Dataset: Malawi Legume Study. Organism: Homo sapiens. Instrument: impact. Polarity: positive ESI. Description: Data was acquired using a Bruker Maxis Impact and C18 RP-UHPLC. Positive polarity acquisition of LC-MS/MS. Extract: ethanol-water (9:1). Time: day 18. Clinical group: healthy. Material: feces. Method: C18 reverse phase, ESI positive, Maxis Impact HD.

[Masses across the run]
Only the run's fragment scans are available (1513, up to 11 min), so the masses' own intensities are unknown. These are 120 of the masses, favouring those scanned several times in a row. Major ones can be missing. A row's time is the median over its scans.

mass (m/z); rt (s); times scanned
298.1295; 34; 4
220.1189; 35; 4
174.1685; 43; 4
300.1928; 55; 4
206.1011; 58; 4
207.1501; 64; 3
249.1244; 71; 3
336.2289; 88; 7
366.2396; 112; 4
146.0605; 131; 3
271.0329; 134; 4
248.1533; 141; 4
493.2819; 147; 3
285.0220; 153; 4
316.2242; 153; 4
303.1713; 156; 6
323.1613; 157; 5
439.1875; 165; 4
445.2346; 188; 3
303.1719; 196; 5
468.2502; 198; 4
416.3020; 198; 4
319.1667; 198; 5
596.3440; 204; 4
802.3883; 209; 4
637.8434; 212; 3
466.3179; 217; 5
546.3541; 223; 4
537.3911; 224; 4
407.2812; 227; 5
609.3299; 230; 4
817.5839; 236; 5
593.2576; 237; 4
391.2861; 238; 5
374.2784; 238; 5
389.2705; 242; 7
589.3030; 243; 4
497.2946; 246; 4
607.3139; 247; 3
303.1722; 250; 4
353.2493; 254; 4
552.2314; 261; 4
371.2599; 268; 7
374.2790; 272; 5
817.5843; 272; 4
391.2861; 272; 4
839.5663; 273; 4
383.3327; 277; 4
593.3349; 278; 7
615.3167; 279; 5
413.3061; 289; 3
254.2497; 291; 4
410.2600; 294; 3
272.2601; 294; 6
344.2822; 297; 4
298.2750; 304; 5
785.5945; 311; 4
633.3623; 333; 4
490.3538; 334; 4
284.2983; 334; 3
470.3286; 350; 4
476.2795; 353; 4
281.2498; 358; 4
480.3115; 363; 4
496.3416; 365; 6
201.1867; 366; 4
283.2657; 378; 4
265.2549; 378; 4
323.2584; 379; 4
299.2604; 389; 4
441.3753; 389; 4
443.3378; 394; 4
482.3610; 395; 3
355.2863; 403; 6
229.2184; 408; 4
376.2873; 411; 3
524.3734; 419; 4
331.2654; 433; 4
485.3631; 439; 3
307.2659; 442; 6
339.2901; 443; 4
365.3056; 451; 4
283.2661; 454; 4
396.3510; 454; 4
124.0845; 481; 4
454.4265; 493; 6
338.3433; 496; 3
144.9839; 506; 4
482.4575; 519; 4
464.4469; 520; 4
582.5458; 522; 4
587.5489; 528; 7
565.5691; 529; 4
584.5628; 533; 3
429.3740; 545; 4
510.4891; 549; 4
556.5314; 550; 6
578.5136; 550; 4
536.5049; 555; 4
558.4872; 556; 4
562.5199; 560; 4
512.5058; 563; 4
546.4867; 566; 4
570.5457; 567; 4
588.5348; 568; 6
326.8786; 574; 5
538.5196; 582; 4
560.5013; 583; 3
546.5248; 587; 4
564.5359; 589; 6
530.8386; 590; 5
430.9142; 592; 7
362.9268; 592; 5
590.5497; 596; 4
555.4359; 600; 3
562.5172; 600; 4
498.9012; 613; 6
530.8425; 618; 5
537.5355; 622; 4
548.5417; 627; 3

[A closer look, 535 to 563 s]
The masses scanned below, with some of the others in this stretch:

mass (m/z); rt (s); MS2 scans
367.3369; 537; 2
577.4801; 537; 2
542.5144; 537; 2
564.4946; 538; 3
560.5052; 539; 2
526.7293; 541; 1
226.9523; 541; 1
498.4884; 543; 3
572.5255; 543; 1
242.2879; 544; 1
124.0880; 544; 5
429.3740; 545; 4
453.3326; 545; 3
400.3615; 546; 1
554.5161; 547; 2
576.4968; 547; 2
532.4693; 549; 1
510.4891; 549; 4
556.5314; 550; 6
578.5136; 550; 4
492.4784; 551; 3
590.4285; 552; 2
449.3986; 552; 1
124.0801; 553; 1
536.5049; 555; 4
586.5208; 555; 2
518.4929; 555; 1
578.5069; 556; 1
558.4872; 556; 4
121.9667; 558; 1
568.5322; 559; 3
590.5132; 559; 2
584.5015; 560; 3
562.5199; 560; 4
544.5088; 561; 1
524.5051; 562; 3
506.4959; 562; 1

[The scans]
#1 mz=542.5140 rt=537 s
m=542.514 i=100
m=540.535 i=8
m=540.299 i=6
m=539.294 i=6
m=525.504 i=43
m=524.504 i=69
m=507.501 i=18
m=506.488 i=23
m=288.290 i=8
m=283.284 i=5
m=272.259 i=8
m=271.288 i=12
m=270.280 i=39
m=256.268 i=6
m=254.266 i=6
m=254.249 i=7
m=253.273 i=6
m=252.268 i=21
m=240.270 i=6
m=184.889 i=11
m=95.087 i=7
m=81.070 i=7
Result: C33H68NO4+; most likely C33H67NO4 as [M+H]+. No structure assigned. Class: Sphingolipids.
Assigned peaks: 81.070 C6H9+; 95.087 C7H11+; 240.270 C16H34N+; 252.268 C17H34N+; 254.249 C16H32NO+; 270.280 C17H36NO+; 272.259 C16H34NO2+; 288.290 C17H38NO2+; 524.504 C33H66NO3+ (H2O lost); 542.514 C33H68NO4+ precursor

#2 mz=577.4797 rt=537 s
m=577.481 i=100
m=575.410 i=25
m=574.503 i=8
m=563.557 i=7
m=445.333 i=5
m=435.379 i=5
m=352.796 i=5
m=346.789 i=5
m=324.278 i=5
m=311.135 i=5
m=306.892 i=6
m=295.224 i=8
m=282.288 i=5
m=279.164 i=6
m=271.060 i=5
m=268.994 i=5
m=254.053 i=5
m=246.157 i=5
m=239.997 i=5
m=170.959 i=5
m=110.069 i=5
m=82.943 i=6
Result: Tentative composition C34H66NaO5+. This scan alone may not settle the call.

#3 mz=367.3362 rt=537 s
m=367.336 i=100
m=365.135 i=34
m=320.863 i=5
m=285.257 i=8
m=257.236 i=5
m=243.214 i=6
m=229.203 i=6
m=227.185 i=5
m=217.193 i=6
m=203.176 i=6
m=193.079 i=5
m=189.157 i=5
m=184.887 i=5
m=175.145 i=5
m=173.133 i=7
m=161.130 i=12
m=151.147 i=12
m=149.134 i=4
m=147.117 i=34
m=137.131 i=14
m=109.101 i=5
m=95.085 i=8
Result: Composition C27H43+; not identified further. This scan alone may not settle the call.

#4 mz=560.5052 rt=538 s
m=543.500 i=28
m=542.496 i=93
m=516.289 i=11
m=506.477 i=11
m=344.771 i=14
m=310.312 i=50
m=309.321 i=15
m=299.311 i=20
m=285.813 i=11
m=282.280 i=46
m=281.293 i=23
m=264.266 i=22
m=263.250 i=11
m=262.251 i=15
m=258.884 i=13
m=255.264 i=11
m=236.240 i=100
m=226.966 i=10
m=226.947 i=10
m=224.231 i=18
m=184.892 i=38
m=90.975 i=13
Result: A weak lead: Cer 36:4;O2, C36H65NO3, [M+H]+.
Assigned peaks: 236.240 C16H30N+; 282.280 C18H36NO+; 310.312 C20H40NO+; 506.477 C36H60N+ (3 H2O lost); 542.496 C36H64NO2+ (H2O lost)

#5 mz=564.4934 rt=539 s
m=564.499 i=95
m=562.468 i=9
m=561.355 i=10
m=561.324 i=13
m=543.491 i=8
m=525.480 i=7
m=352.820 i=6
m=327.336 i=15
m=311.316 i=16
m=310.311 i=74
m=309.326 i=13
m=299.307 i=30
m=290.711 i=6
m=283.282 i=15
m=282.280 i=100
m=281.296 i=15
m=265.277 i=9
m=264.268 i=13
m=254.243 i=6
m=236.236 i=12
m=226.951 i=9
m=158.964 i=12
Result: Appears at about the same time as scan 1, and together they fit one molecule, C33H67NO4, as [M+H]+ there and [M+Na]+ here. A weak lead: Cer 33:0;O3, C33H67NO4, [M+Na]+. This ion alone may not settle the call.
Assigned peaks: 236.236 C14H31NNa+; 282.280 C18H36NO+; 310.311 C20H40NO+; 564.499 C33H67NNaO4+ precursor

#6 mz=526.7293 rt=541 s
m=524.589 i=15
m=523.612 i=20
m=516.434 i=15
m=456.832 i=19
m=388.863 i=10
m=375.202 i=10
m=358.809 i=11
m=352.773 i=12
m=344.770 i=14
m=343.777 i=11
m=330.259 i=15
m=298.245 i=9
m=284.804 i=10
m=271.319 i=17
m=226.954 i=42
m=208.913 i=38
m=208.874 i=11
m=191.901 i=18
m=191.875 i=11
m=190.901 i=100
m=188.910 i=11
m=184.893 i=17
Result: Reads as inorganic or metal-containing ion. This scan alone may not settle the call.

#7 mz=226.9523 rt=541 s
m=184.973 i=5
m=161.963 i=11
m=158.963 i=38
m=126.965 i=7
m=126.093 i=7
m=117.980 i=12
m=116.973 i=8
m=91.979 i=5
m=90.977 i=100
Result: Reads as salt cluster ion.

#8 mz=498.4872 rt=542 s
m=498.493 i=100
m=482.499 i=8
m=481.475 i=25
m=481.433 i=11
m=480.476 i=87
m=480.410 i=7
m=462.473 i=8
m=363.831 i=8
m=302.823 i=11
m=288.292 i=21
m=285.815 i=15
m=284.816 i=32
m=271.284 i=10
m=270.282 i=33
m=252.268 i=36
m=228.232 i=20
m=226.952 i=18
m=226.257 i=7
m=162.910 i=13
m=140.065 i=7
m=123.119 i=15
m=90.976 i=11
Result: Likely the lipid Cer 31:0;O2 (C31H63NO3, [M+H]+).
Assigned peaks: 123.119 C9H15+; 228.232 C14H30NO+; 252.268 C17H34N+; 270.282 C17H36NO+; 288.292 C17H38NO2+; 462.473 C31H60NO+ (2 H2O lost); 480.476 C31H62NO2+ (H2O lost); 498.493 C31H64NO3+ precursor

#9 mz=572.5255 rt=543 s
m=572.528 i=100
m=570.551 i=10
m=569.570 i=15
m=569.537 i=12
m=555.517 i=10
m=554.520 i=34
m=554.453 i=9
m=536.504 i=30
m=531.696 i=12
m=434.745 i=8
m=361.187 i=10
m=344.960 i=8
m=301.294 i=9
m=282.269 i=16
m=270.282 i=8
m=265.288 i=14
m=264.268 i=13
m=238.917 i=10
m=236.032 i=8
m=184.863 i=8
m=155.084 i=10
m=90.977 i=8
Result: Tentative composition C34H70NO5+.

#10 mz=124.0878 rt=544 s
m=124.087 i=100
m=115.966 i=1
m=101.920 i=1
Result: Tentative composition C6H10N3+. This scan alone may not settle the call.

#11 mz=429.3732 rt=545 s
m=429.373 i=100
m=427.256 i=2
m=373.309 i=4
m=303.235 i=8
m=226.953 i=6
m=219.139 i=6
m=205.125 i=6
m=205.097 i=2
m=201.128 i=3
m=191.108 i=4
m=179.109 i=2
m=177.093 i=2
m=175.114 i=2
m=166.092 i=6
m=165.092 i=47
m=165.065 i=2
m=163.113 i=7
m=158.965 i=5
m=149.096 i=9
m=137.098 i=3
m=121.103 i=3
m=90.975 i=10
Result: Tentative composition C29H49O2+.
Assigned peaks: 121.103 C9H13+; 137.098 C9H13O+; 149.096 C10H13O+; 163.113 C11H15O+; 165.092 C10H13O2+; 175.114 C12H15O+; 177.093 C11H13O2+; 179.109 C11H15O2+; 191.108 C12H15O2+; 201.128 C14H17O+; 205.125 C13H17O2+; 219.139 C14H19O2+; 303.235 C20H31O2+ (C9H18 lost); 373.309 C25H41O2+ (C4H8 lost); 429.373 C29H49O2+ precursor

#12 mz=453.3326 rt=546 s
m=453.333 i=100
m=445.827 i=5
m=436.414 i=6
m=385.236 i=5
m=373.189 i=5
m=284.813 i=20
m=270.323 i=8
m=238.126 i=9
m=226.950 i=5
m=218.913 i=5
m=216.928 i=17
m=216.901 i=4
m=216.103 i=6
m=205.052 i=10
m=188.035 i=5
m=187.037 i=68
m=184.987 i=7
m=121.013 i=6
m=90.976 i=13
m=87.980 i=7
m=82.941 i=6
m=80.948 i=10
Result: Tentative composition C28H46NaO3+. This scan alone may not settle the call.

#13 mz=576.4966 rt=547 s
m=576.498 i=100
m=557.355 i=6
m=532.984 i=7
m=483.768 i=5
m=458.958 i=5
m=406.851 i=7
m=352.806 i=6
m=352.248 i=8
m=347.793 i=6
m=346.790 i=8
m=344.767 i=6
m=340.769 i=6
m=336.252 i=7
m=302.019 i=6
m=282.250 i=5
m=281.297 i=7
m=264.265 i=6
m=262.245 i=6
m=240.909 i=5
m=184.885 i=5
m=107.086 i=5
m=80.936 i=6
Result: Composition C34H67NNaO4+; not identified further. This ion alone may not settle the call.

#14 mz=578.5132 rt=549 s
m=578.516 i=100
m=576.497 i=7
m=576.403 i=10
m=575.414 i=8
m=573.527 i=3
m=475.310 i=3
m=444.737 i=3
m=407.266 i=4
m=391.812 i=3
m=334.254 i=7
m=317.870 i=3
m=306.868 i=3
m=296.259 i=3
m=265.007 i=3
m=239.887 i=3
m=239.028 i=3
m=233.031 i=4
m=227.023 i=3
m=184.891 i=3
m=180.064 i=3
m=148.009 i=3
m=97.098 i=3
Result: Tentative composition C34H69NNaO4+. This ion alone may not settle the call.

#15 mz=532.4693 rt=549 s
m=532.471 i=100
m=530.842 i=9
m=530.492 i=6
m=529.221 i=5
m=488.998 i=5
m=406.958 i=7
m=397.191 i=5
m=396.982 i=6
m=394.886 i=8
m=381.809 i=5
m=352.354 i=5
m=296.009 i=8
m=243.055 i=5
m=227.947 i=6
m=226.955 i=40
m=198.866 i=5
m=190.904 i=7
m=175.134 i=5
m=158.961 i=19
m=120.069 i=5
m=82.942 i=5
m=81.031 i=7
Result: Composition C32H63NNaO3+; not identified further. This ion alone may not settle the call.

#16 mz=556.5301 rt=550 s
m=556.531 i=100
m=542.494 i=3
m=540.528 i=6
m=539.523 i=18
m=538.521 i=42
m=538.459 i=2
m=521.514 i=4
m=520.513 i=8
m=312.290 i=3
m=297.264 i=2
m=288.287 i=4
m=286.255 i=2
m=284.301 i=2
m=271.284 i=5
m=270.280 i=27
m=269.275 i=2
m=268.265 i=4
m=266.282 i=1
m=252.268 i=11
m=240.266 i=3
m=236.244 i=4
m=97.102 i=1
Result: C34H70NO4+; most likely C34H69NO4 as [M+H]+. No structure assigned. Class: Sphingolipids.
Assigned peaks: 252.268 C17H34N+; 268.265 C17H34NO+; 270.280 C17H36NO+; 312.290 C19H38NO2+; 520.513 C34H66NO2+ (2 H2O lost); 538.521 C34H68NO3+ (H2O lost); 556.531 C34H70NO4+ precursor

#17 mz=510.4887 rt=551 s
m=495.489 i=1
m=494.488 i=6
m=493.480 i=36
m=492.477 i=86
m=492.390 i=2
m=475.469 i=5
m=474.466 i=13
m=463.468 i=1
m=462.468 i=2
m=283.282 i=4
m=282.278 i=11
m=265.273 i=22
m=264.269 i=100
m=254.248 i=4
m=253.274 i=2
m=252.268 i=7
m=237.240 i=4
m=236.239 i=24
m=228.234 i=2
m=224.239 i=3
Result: Cer 18:1;O2/14:0, C32H63NO3, [M+H]+; ceramide by its class-specific fragments.
Assigned peaks: 236.239 C16H30N+; 252.268 C17H34N+; 254.248 C16H32NO+; 264.269 C18H34N+; 282.278 C18H36NO+; 474.466 C32H60NO+ (2 H2O lost); 492.477 C32H62NO2+ (H2O lost)

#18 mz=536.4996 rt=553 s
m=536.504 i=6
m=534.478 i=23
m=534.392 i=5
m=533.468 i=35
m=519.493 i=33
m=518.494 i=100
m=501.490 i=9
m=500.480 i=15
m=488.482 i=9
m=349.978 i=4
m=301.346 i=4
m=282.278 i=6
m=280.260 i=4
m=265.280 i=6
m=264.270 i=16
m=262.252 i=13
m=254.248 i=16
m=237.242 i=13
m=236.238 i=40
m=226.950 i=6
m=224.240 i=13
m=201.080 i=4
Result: C34H66NO3+; most likely C34H65NO3 as [M+H]+. No structure assigned. This scan alone may not settle the call.
Assigned peaks: 224.240 C15H30N+; 236.238 C16H30N+; 254.248 C16H32NO+; 262.252 C18H32N+; 264.270 C18H34N+; 282.278 C18H36NO+; 488.482 C33H62NO+ (CH4O2 lost); 518.494 C34H64NO2+ (H2O lost); 536.504 C34H66NO3+ precursor

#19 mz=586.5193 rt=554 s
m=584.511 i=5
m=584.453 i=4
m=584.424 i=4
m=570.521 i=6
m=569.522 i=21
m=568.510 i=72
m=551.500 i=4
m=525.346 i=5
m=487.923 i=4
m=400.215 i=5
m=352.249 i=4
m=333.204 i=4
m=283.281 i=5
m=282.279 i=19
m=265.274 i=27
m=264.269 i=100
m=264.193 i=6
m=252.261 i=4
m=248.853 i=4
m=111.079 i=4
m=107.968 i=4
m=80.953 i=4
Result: C38H68NO3+; most likely C38H67NO3 as [M+H]+. No structure assigned. This scan alone may not settle the call.
Assigned peaks: 264.269 C18H34N+; 282.279 C18H36NO+; 568.510 C38H66NO2+ (H2O lost)

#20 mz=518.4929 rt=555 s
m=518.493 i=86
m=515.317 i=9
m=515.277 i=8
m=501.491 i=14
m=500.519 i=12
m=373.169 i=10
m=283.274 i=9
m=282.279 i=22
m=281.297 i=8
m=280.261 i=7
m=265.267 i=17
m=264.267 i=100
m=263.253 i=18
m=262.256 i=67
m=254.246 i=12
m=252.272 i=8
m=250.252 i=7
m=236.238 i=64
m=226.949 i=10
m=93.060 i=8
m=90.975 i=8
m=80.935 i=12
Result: Comes out with scan 18, and the two masses fit one molecule, C34H65NO3, as [M+H]+ there and [M+H-H2O]+ here. So this ion is probably C34H64NO2+.

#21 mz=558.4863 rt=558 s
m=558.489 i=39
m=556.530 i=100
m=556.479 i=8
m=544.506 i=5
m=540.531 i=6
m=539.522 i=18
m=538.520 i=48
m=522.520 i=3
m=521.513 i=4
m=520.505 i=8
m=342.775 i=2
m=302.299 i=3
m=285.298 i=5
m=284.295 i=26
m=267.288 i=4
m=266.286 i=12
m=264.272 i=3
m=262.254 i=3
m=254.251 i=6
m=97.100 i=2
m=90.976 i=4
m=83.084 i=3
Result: Appears at about the same time as scan 18, and the two masses fit one molecule, C34H65NO3, as [M+H]+ there and [M+Na]+ here. That would make the ion C34H65NNaO3+.

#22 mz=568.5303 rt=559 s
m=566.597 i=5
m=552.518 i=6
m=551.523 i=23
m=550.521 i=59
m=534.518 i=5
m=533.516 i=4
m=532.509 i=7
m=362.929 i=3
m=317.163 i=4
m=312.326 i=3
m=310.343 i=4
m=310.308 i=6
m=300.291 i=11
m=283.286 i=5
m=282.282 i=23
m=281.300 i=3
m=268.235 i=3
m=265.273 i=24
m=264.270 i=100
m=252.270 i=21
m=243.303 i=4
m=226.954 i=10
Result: C35H70NO4+; most likely C35H69NO4 as [M+H]+. No structure assigned.
Assigned peaks: 252.270 C17H34N+; 264.270 C18H34N+; 282.282 C18H36NO+; 300.291 C18H38NO2+; 532.509 C35H66NO2+ (2 H2O lost); 550.521 C35H68NO3+ (H2O lost)

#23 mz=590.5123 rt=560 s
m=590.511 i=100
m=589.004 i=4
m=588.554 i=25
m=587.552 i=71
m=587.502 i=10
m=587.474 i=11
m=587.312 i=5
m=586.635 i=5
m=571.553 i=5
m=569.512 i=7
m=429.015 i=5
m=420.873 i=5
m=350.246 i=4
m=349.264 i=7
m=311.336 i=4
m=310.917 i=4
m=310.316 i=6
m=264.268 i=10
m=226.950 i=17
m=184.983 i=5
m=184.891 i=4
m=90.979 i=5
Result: Elutes with scan 22, and together they fit one molecule, C35H69NO4, as [M+H]+ there and [M+Na]+ here. So this ion is probably C35H69NNaO4+.

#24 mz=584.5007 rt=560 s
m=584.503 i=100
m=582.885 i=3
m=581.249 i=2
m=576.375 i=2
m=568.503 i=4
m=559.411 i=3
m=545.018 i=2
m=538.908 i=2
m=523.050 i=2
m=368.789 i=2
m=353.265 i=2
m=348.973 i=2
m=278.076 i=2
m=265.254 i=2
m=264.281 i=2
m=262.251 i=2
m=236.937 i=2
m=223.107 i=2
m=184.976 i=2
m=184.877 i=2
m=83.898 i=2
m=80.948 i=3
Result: Composition C36H67NNaO3+; not identified further. This ion alone may not settle the call.

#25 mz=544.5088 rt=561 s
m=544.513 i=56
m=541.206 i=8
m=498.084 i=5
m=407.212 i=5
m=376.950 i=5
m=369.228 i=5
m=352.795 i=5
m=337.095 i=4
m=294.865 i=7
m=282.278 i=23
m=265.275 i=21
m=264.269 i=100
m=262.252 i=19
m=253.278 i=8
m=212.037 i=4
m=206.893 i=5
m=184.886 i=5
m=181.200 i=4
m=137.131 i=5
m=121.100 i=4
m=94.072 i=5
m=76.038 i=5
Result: Tentative composition C36H66NO2+.
Assigned peaks: 121.100 C9H13+; 262.252 C18H32N+; 264.269 C18H34N+; 282.278 C18H36NO+; 544.513 C36H66NO2+ precursor

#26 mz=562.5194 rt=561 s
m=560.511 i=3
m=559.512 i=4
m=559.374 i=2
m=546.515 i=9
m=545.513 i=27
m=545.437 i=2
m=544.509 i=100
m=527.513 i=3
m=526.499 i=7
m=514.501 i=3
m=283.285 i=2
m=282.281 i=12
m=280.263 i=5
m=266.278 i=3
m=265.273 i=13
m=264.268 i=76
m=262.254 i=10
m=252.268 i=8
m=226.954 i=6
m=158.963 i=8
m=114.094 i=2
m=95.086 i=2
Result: The fragments point to ceramide: Cer 18:1;O2/18:2, C36H67NO3, [M+H]+. Double-bond positions are not determined.
Assigned peaks: 252.268 C17H34N+; 262.254 C18H32N+; 264.268 C18H34N+; 280.263 C18H34NO+; 282.281 C18H36NO+; 526.499 C36H64NO+ (2 H2O lost); 544.509 C36H66NO2+ (H2O lost)

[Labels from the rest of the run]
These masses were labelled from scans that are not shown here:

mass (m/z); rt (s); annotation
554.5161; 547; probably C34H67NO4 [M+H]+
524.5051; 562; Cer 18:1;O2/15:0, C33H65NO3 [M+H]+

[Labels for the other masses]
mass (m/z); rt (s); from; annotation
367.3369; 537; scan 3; probably C27H43+
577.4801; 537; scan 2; tentatively C34H66NaO5+
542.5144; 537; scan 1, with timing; probably [M+H]+ of the molecule that gives 564.4946 (tentatively Cer 33:0;O3)
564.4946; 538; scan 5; tentatively Cer 33:0;O3, C33H67NO4 [M+Na]+
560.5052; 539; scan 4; tentatively Cer 36:4;O2, C36H65NO3 [M+H]+
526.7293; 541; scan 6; probably an inorganic or metal-containing ion
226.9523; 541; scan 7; probably a salt cluster ion
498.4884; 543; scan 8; likely Cer 31:0;O2, C31H63NO3 [M+H]+
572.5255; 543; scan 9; tentatively C34H70NO5+
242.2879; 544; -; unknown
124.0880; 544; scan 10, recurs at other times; tentatively C6H10N3+ (perhaps background, or a peak's tail)
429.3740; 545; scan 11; tentatively C29H49O2+
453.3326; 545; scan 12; tentatively C28H46NaO3+
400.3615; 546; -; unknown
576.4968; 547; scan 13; probably C34H67NNaO4+
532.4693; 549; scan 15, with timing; probably [M+Na]+ of the molecule that gives 510.4891 (Cer 18:1;O2/14:0)
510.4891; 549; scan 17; Cer 18:1;O2/14:0, C32H63NO3 [M+H]+
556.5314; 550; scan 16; probably C34H69NO4 [M+H]+
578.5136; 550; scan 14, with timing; probably [M+Na]+ of the molecule that gives 556.5314 (C34H69NO4)
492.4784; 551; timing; probably [M+H-H2O]+ of the molecule that gives 510.4891 (Cer 18:1;O2/14:0)
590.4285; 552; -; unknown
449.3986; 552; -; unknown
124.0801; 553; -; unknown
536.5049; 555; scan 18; probably C34H65NO3 [M+H]+
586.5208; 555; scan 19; probably C38H67NO3 [M+H]+
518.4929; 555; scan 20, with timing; probably [M+H-H2O]+ of the molecule that gives 536.5049 (C34H65NO3)
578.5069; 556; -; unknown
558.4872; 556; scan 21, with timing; probably [M+Na]+ of the molecule that gives 536.5049 (C34H65NO3)
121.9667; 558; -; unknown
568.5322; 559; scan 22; probably C35H69NO4 [M+H]+
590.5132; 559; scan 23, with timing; probably [M+Na]+ of the molecule that gives 568.5322 (C35H69NO4)
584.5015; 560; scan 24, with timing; probably [M+Na]+ of the molecule that gives 562.5199 (Cer 18:1;O2/18:2)
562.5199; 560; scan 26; Cer 18:1;O2/18:2, C36H67NO3 [M+H]+
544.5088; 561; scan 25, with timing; probably [M+H-H2O]+ of the molecule that gives 562.5199 (Cer 18:1;O2/18:2)
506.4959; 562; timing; probably [M+H-H2O]+ of the molecule that gives 524.5051 (Cer 18:1;O2/15:0)

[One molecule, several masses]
- At 538 s, 2 masses probably come from one molecule, tentatively Cer 33:0;O3 (C33H67NO4): 564.4946 [M+Na]+ and 542.5144 [M+H]+.
- At 549 s, 3 masses probably come from one molecule, Cer 18:1;O2/14:0 (C32H63NO3): 510.4891 [M+H]+, 532.4693 [M+Na]+ and 492.4784 [M+H-H2O]+.
- At 550 s, 2 masses probably come from one molecule, C34H69NO4: 556.5314 [M+H]+ and 578.5136 [M+Na]+.
- At 555 s, 3 masses probably come from one molecule, C34H65NO3: 536.5049 [M+H]+, 558.4872 [M+Na]+ and 518.4929 [M+H-H2O]+.
- At 559 s, 2 masses probably come from one molecule, C35H69NO4: 568.5322 [M+H]+ and 590.5132 [M+Na]+.
- At 560 s, 3 masses probably come from one molecule, Cer 18:1;O2/18:2 (C36H67NO3): 562.5199 [M+H]+, 584.5015 [M+Na]+ and 544.5088 [M+H-H2O]+.
- At 562 s, 2 masses probably come from one molecule, Cer 18:1;O2/15:0 (C33H65NO3): 524.5051 [M+H]+ and 506.4959 [M+H-H2O]+.